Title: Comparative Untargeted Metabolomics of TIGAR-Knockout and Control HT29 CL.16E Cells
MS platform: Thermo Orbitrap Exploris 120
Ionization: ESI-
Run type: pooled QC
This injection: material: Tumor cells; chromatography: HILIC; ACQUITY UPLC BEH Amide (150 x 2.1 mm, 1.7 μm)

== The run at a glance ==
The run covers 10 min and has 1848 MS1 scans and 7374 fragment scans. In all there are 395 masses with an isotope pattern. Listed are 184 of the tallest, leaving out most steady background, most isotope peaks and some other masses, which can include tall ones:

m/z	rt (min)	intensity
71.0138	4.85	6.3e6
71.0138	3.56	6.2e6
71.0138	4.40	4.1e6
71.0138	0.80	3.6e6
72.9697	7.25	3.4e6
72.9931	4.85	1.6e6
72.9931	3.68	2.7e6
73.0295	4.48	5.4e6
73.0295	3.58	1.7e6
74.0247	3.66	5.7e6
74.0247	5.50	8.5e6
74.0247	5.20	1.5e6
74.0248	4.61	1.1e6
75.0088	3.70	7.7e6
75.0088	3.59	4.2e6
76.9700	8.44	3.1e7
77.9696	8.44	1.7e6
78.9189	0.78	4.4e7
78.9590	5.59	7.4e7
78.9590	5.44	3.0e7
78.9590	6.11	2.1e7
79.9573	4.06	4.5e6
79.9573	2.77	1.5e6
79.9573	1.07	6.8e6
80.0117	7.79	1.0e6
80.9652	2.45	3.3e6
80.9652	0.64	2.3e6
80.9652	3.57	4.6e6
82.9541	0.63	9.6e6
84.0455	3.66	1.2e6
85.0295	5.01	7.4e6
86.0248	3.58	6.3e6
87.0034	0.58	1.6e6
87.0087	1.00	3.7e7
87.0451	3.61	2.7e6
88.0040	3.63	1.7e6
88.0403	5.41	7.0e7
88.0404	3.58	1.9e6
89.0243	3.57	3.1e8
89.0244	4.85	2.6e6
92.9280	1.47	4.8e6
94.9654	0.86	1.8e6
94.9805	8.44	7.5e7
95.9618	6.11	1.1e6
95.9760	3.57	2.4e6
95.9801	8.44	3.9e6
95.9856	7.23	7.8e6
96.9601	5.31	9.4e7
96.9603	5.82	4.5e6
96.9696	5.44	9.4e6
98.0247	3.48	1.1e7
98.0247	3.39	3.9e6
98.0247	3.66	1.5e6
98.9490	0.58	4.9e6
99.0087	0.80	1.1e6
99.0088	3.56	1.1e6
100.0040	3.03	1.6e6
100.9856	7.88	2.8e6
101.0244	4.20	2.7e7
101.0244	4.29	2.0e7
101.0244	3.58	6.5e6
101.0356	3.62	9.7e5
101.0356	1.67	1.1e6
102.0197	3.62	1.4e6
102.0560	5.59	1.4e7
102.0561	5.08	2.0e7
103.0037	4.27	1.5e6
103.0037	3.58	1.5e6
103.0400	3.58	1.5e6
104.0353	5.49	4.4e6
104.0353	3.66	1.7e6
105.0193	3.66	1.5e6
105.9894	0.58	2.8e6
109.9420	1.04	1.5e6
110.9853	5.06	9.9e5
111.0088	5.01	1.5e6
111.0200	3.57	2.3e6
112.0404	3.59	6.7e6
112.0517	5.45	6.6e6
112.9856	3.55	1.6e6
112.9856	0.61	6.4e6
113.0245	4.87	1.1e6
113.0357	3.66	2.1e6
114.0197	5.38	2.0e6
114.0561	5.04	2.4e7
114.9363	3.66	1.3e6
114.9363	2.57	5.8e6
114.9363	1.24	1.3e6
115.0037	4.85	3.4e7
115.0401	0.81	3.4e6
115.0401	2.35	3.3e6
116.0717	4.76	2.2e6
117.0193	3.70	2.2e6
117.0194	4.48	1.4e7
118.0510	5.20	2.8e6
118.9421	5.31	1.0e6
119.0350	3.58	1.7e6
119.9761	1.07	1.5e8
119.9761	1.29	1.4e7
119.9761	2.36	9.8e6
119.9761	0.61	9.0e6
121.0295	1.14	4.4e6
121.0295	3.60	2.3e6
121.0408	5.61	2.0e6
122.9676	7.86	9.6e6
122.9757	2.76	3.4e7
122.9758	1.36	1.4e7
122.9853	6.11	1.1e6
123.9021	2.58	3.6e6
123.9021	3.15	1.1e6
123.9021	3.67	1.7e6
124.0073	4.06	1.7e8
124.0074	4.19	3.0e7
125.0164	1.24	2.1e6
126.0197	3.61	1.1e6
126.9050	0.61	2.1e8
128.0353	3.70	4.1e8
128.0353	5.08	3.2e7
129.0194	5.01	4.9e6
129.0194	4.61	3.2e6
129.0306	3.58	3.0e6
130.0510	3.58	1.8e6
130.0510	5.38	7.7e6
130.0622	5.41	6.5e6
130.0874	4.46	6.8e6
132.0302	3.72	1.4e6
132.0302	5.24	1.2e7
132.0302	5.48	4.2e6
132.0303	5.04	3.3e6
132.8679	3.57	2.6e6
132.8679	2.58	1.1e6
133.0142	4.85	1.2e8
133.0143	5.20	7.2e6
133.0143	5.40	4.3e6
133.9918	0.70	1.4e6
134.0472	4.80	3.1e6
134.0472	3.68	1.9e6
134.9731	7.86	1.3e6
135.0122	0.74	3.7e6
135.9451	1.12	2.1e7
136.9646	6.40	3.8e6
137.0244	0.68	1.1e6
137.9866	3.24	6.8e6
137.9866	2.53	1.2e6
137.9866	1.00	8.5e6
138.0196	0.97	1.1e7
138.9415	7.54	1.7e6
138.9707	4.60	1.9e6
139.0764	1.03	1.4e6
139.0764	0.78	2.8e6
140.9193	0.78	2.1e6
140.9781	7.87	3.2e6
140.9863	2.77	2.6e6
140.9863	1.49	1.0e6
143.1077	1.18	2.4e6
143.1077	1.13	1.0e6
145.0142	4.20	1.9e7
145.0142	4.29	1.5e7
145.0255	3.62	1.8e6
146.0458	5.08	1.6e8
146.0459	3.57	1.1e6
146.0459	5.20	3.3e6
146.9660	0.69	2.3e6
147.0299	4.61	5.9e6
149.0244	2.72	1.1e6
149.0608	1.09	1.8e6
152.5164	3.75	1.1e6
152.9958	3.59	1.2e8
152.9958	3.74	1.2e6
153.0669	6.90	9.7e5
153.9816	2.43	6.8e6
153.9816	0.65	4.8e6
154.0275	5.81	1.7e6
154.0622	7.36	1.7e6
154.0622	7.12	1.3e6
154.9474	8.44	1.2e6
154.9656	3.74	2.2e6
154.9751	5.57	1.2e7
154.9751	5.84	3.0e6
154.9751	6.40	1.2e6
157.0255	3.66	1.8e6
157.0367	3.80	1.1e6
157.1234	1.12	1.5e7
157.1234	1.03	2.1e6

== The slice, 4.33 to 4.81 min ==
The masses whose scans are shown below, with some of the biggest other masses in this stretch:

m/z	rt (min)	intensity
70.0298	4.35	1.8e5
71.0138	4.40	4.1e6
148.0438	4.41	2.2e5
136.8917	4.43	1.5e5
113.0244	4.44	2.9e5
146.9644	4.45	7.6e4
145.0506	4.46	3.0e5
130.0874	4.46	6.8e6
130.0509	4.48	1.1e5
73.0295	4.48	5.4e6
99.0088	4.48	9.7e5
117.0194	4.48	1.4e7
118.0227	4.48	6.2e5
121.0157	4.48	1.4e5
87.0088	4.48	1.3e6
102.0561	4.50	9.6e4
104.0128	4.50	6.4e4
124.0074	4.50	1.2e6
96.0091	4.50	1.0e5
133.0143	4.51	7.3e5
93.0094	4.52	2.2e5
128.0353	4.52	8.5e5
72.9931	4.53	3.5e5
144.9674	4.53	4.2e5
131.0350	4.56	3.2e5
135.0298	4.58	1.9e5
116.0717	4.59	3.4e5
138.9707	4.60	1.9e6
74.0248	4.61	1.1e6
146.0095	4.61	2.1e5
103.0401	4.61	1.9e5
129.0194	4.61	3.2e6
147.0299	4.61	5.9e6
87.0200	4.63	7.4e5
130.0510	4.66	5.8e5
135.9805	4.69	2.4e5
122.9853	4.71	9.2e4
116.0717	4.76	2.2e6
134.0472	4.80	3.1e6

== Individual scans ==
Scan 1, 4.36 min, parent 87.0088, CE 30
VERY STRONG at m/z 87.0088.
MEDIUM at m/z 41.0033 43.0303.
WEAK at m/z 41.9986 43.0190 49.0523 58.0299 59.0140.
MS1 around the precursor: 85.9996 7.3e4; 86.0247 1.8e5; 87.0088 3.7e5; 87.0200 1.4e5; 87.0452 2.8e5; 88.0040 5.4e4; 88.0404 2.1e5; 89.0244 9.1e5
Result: Ion formula C3H3O3-; adduct and structure open. (p = 1.00).
Assigned peaks: 87.0088: C3H3O3- (precursor); 59.0140: C2H3O2-; 43.0190: C2H3O-; 41.0033: C2HO-

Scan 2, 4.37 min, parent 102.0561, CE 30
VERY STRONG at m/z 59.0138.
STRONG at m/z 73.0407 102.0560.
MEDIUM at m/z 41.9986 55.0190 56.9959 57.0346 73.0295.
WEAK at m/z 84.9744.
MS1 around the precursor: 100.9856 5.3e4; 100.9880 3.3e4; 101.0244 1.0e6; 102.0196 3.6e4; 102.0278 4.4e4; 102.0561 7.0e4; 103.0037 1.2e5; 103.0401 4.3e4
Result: Likely formula C4H9NO2 ([M-H]-, ion C4H8NO2-). (p = 0.94).
Assigned peaks: 102.0560: C4H8NO2- (precursor); 73.0295: C3H5O2-; 59.0138: C2H3O2-; 57.0346: C3H5O-; 55.0190: C3H3O-; 41.9986: CNO-
Chance of each structure for C4H9NO2 [M-H]-: gamma-Aminobutyric acid, NCCCC(=O)O 44%; not listed 56%

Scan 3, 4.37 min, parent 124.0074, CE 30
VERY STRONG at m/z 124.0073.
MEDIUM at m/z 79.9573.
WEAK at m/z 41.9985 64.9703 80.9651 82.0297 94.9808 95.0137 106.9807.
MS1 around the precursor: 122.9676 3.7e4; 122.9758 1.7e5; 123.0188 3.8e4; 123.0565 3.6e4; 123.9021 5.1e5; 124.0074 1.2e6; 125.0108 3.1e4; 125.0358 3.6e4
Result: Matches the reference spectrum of Taurine. Formula C2H7NO3S, ion [M-H]-, structure NCCS(=O)(=O)O. Class: Organic acids and derivatives / Organic sulfonic acids and derivatives.
Assigned peaks: 124.0073: C2H6NO3S- (precursor); 106.9807: C2H3O3S-; 94.9808: CH3O3S-; 80.9651: HO3S-; 64.9703: HO2S-

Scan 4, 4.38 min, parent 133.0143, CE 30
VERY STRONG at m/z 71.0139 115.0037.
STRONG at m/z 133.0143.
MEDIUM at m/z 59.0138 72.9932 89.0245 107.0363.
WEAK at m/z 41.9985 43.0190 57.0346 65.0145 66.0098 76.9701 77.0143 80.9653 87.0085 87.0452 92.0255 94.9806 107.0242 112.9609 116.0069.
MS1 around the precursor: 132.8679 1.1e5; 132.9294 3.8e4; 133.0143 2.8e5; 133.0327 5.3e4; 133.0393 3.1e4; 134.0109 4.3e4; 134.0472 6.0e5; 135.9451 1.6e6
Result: Ion formula C4H5O5-; adduct and structure open. (p = 1.00). Likely class: Hydroxy acids and derivatives.
Assigned peaks: 133.0143: C4H5O5- (precursor); 115.0037: C4H3O4-; 89.0245: C3H5O3-; 72.9932: C2HO3-; 71.0139: C3H3O2-; 59.0138: C2H3O2-; 43.0190: C2H3O-

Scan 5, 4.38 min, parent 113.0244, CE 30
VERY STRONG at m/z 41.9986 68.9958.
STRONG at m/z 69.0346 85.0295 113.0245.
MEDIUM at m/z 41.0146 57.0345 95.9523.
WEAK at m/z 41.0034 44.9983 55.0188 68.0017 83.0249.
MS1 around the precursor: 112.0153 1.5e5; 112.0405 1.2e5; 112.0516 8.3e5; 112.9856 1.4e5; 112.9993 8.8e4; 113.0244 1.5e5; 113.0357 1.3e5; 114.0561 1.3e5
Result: Ion formula C5H5O3-; adduct and structure open. The spectrum may be mixed.

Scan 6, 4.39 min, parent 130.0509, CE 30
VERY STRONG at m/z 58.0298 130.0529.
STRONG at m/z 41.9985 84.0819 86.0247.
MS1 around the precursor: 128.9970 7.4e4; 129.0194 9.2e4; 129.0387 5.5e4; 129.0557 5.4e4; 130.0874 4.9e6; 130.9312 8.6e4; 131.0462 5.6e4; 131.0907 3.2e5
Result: Ion formula C5H8NO3-; adduct and structure open. (p = 1.00).
Assigned peaks: 86.0247: C3H4NO2-; 58.0298: C2H4NO-; 41.9985: CNO-

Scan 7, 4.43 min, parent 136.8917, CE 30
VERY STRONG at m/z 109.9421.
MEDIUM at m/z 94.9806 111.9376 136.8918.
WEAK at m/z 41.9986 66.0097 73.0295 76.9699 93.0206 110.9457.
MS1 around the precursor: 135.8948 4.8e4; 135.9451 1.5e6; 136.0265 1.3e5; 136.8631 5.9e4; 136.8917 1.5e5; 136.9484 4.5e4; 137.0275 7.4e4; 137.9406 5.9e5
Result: Likely inorganic or metal-containing ion. (p = 0.80) The spectrum may be mixed.

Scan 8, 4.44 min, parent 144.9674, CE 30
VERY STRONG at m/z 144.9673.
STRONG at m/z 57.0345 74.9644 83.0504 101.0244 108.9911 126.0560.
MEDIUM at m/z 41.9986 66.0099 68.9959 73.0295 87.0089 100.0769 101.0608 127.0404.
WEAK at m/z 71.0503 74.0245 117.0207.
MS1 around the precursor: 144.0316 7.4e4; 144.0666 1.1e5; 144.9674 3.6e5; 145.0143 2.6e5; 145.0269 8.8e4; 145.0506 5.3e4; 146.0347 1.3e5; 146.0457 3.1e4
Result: Tentative composition C3HClF3O-. This scan alone may not settle the call. The spectrum may be mixed.

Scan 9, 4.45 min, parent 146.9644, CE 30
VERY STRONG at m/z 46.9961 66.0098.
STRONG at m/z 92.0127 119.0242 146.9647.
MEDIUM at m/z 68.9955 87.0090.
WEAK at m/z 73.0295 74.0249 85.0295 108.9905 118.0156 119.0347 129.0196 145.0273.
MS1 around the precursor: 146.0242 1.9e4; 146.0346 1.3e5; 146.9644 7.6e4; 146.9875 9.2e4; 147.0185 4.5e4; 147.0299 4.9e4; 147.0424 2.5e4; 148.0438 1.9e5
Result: Unassigned. The spectrum may be mixed.

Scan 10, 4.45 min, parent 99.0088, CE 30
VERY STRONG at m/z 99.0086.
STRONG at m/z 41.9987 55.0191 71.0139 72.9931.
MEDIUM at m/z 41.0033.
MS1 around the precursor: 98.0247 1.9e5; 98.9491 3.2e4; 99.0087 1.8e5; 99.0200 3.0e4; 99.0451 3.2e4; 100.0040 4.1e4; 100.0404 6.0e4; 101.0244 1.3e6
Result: Likely formula C4H4O3 ([M-H]-, ion C4H3O3-). (p = 0.87).
Assigned peaks: 99.0086: C4H3O3- (precursor); 72.9931: C2HO3-; 71.0139: C3H3O2-; 55.0191: C3H3O-; 41.0033: C2HO-
Chance of each structure for C4H4O3 [M-H]-: Succinic anhydride, O=C1CCC(=O)O1 20%; 2-hydroxybut-3-ynoic acid, C#CC(O)C(=O)O 12%; not listed 68%

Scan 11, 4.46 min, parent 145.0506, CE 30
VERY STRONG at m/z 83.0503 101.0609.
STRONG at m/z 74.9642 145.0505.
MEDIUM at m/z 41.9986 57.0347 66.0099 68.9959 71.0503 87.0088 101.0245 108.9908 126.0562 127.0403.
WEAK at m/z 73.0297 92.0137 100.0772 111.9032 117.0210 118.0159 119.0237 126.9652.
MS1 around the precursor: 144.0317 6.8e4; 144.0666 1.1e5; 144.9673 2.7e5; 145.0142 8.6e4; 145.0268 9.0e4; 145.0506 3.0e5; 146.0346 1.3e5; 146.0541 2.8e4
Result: Ion formula C6H9O4-; adduct and structure open. (p = 1.00).
Assigned peaks: 145.0505: C6H9O4- (precursor); 127.0403: C6H7O3-; 101.0609: C5H9O2-; 101.0245: C4H5O3-; 87.0088: C3H3O3-; 83.0503: C5H7O-; 73.0297: C3H5O2-; 71.0503: C4H7O-; 57.0347: C3H5O-

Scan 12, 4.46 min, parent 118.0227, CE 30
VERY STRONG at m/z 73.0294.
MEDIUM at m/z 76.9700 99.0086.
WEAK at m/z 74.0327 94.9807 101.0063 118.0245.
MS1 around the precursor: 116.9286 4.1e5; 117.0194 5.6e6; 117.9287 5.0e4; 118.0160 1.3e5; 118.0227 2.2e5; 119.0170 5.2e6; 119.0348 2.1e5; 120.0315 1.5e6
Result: Ion formula C4H5O4-; adduct and structure open. What was isolated is the M+1 isotope of that ion. (p = 0.98) The spectrum may be mixed.

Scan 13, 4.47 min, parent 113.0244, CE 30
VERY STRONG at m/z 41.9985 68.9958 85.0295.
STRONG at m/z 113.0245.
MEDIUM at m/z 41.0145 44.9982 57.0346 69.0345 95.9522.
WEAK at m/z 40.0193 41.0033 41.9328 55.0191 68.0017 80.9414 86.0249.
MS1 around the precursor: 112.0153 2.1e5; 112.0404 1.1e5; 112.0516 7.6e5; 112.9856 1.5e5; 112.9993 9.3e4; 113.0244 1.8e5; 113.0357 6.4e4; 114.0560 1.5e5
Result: Ion formula C5H5O3-; adduct and structure open. The spectrum may be mixed.

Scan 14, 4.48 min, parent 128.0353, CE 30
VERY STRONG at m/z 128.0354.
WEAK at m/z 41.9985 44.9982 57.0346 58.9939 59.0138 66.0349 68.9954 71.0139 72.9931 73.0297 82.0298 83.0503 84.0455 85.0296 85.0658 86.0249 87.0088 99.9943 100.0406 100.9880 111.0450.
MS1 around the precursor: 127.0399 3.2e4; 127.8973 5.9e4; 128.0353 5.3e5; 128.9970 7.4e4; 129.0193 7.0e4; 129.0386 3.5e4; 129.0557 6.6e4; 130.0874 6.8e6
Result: Ion formula C5H6NO3-; adduct and structure open. (p = 0.99).
Assigned peaks: 128.0354: C5H6NO3- (precursor); 100.0406: C4H6NO2-; 87.0088: C3H3O3-; 86.0249: C3H4NO2-; 85.0296: C4H5O2-; 84.0455: C4H6NO-; 82.0298: C4H4NO-; 73.0297: C3H5O2-; 72.9931: C2HO3-; 71.0139: C3H3O2-; 66.0349: C4H4N-; 59.0138: C2H3O2-; 57.0346: C3H5O-; 44.9982: CHO2-; 41.9985: CNO-

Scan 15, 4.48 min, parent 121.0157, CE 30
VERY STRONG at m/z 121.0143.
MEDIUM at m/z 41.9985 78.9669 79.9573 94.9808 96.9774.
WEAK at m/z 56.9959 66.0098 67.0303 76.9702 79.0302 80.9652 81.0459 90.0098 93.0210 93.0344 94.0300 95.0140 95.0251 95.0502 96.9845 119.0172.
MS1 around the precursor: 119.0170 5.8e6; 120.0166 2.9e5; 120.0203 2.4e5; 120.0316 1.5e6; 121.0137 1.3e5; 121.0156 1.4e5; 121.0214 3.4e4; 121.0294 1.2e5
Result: Tentative composition C4HN4O-. The call may need more than this one scan. The spectrum may be mixed.

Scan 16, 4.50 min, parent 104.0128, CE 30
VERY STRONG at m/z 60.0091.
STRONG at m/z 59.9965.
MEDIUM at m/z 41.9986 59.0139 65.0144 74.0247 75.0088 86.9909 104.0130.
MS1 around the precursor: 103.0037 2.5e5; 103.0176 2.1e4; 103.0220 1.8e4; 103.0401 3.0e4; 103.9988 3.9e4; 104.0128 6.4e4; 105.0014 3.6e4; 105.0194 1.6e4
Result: Small ions: 75.0088 C2H3O3-, 59.0139 C2H3O2-.

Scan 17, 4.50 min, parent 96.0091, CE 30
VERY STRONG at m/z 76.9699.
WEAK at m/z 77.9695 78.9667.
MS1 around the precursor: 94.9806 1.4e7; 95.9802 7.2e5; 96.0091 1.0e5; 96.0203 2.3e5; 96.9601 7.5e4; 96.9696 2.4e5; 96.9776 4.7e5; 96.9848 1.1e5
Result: Tentative composition C4H2NO2-. Much of the strong signal is not assigned to this ion. The spectrum may be mixed.

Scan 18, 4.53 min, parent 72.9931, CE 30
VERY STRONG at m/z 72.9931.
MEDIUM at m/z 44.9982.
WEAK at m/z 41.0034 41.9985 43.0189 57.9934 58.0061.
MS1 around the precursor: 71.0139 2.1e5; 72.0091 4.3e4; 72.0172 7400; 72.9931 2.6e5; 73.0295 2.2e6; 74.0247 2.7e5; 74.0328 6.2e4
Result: Likely formula C2H2O3 ([M-H]-, ion C2HO3-). (p = 0.97) The spectrum may be mixed.
Assigned peaks: 72.9931: C2HO3- (precursor); 44.9982: CHO2-
Chance of each structure for C2H2O3 [M-H]-: glyoxylate, O=CC(=O)O 23%; 3-hydroxyoxiran-2-one, O=C1OC1O 5%; 2,4-dioxabicyclo[1.1.0]butan-1-ol, OC12OC1O2 5%; dioxet-3-ol, Oc1coo1 3%; not listed 64%

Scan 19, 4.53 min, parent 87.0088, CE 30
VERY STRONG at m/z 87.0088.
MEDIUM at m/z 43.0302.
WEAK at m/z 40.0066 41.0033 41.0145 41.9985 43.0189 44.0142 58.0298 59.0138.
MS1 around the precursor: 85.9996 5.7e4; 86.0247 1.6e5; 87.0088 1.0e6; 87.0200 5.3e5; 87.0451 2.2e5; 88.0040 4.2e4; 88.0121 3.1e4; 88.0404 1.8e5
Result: Ion formula C3H3O3-; adduct and structure open.

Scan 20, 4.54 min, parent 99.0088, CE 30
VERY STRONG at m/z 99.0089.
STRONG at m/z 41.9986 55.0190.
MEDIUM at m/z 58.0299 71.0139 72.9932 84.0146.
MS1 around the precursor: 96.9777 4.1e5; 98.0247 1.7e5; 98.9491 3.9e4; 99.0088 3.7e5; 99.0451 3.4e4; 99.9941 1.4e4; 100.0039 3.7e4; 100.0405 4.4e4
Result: Likely formula C4H4O3 ([M-H]-, ion C4H3O3-). (p = 0.85).
Assigned peaks: 99.0089: C4H3O3- (precursor); 72.9932: C2HO3-; 71.0139: C3H3O2-; 55.0190: C3H3O-
Chance of each structure for C4H4O3 [M-H]-: Succinic anhydride, O=C1CCC(=O)O1 20%; 2-hydroxybut-3-ynoic acid, C#CC(O)C(=O)O 12%; not listed 68%

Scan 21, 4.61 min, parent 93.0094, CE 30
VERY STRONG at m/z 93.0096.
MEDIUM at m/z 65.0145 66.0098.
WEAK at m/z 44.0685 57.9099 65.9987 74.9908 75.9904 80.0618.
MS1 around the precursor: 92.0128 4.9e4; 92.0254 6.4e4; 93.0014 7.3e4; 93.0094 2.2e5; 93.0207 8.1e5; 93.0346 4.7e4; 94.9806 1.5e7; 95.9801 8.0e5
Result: Likely formula C4H2N2O ([M-H]-, ion C4HN2O-). (p = 0.85) The spectrum may be mixed.
Assigned peaks: 93.0096: C4HN2O- (precursor); 65.9987: C3NO-; 65.0145: C3HN2-
Chance of each structure for C4H2N2O [M-H]-: 2-(hydroxymethylidene)propanedinitrile, N#CC(C#N)=CO 11%; 2-cyanoacetyl cyanide, N#CCC(=O)C#N (in silico) 7%; O=c1c2nc[nH]c12 (in silico) 4%; not listed 78%

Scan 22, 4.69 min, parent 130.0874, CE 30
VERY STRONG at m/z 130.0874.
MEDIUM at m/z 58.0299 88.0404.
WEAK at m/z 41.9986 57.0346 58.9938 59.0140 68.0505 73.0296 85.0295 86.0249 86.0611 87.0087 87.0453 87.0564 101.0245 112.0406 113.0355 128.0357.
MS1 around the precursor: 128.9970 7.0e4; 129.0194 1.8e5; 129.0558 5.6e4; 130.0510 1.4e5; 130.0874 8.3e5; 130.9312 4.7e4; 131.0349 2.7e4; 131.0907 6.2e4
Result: Ion formula C6H12NO2-; adduct and structure open. (p = 1.00).
Assigned peaks: 130.0874: C6H12NO2- (precursor); 88.0404: C3H6NO2-; 87.0453: C4H7O2-; 86.0611: C4H8NO-; 86.0249: C3H4NO2-; 85.0295: C4H5O2-; 73.0296: C3H5O2-; 59.0140: C2H3O2-; 58.0299: C2H4NO-; 41.9986: CNO-

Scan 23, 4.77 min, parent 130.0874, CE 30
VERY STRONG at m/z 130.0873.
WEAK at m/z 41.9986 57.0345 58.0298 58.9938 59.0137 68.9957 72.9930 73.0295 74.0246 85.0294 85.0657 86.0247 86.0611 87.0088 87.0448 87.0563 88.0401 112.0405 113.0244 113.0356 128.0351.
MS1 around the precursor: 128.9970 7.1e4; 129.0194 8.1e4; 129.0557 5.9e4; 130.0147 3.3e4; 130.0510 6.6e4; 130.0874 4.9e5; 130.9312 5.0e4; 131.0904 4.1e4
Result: Ion formula C6H12NO2-; adduct and structure open. (p = 0.99).
Assigned peaks: 130.0873: C6H12NO2- (precursor); 88.0401: C3H6NO2-; 87.0448: C4H7O2-; 86.0611: C4H8NO-; 86.0247: C3H4NO2-; 85.0657: C5H9O-; 85.0294: C4H5O2-; 74.0246: C2H4NO2-; 73.0295: C3H5O2-; 59.0137: C2H3O2-; 58.0298: C2H4NO-; 57.0345: C3H5O-; 41.9986: CNO-

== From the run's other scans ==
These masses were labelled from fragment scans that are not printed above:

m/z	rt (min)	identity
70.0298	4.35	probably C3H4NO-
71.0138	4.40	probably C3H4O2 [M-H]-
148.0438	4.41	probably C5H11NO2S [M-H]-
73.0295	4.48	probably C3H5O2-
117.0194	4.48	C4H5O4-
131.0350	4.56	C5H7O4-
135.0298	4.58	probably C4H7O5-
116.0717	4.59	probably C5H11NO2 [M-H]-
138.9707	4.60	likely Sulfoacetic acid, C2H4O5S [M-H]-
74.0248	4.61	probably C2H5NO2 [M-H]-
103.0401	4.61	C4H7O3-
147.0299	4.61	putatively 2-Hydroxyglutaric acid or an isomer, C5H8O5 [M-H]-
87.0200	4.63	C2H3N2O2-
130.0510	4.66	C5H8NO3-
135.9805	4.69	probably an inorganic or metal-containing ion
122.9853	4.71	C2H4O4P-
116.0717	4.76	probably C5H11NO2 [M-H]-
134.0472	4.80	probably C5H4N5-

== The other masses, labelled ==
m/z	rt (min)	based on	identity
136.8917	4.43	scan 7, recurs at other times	probably an inorganic or metal-containing ion (perhaps background, or a peak's tail)
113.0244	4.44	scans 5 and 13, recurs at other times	probably C5H5O3- (the spectrum may be mixed) (perhaps background, or a peak's tail)
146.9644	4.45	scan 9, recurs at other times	unknown (perhaps background, or a peak's tail)
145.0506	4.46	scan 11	C6H9O4-
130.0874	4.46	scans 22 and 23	C6H12NO2-
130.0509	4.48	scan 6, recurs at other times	C5H8NO3- (perhaps background, or a peak's tail)
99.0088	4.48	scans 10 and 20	probably C4H4O3 [M-H]-
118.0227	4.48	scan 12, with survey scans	probably an isotope peak of 117.0194
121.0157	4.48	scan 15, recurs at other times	tentatively C4HN4O- (the spectrum may be mixed) (perhaps background, or a peak's tail)
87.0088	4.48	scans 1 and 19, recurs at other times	C3H3O3- (perhaps background, or a peak's tail)
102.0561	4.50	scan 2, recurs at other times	probably C4H9NO2 [M-H]- (perhaps background, or a peak's tail)
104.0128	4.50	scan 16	unknown
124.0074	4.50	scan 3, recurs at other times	putatively Taurine, C2H7NO3S [M-H]- (perhaps background, or a peak's tail)
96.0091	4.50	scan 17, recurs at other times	tentatively C4H2NO2- (the spectrum may be mixed) (perhaps background, or a peak's tail)
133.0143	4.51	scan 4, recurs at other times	C4H5O5- (perhaps background, or a peak's tail)
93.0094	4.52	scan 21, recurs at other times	probably C4H2N2O [M-H]- (the spectrum may be mixed) (perhaps background, or a peak's tail)
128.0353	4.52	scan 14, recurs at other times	C5H6NO3- (perhaps background, or a peak's tail)
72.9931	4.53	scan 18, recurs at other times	probably C2H2O3 [M-H]- (the spectrum may be mixed) (perhaps background, or a peak's tail)
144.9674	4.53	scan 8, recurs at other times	tentatively C3HClF3O- (the spectrum may be mixed) (perhaps background, or a peak's tail)
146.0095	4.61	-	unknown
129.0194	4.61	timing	probably [M-H-H2O]- of the molecule that gives 147.0299 (putatively 2-Hydroxyglutaric acid or an isomer)

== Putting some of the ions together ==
- At 4.61 min, 2 masses probably come from one molecule, putatively 2-Hydroxyglutaric acid or an isomer (C5H8O5): 147.0299 [M-H]- and 129.0194 [M-H-H2O]-.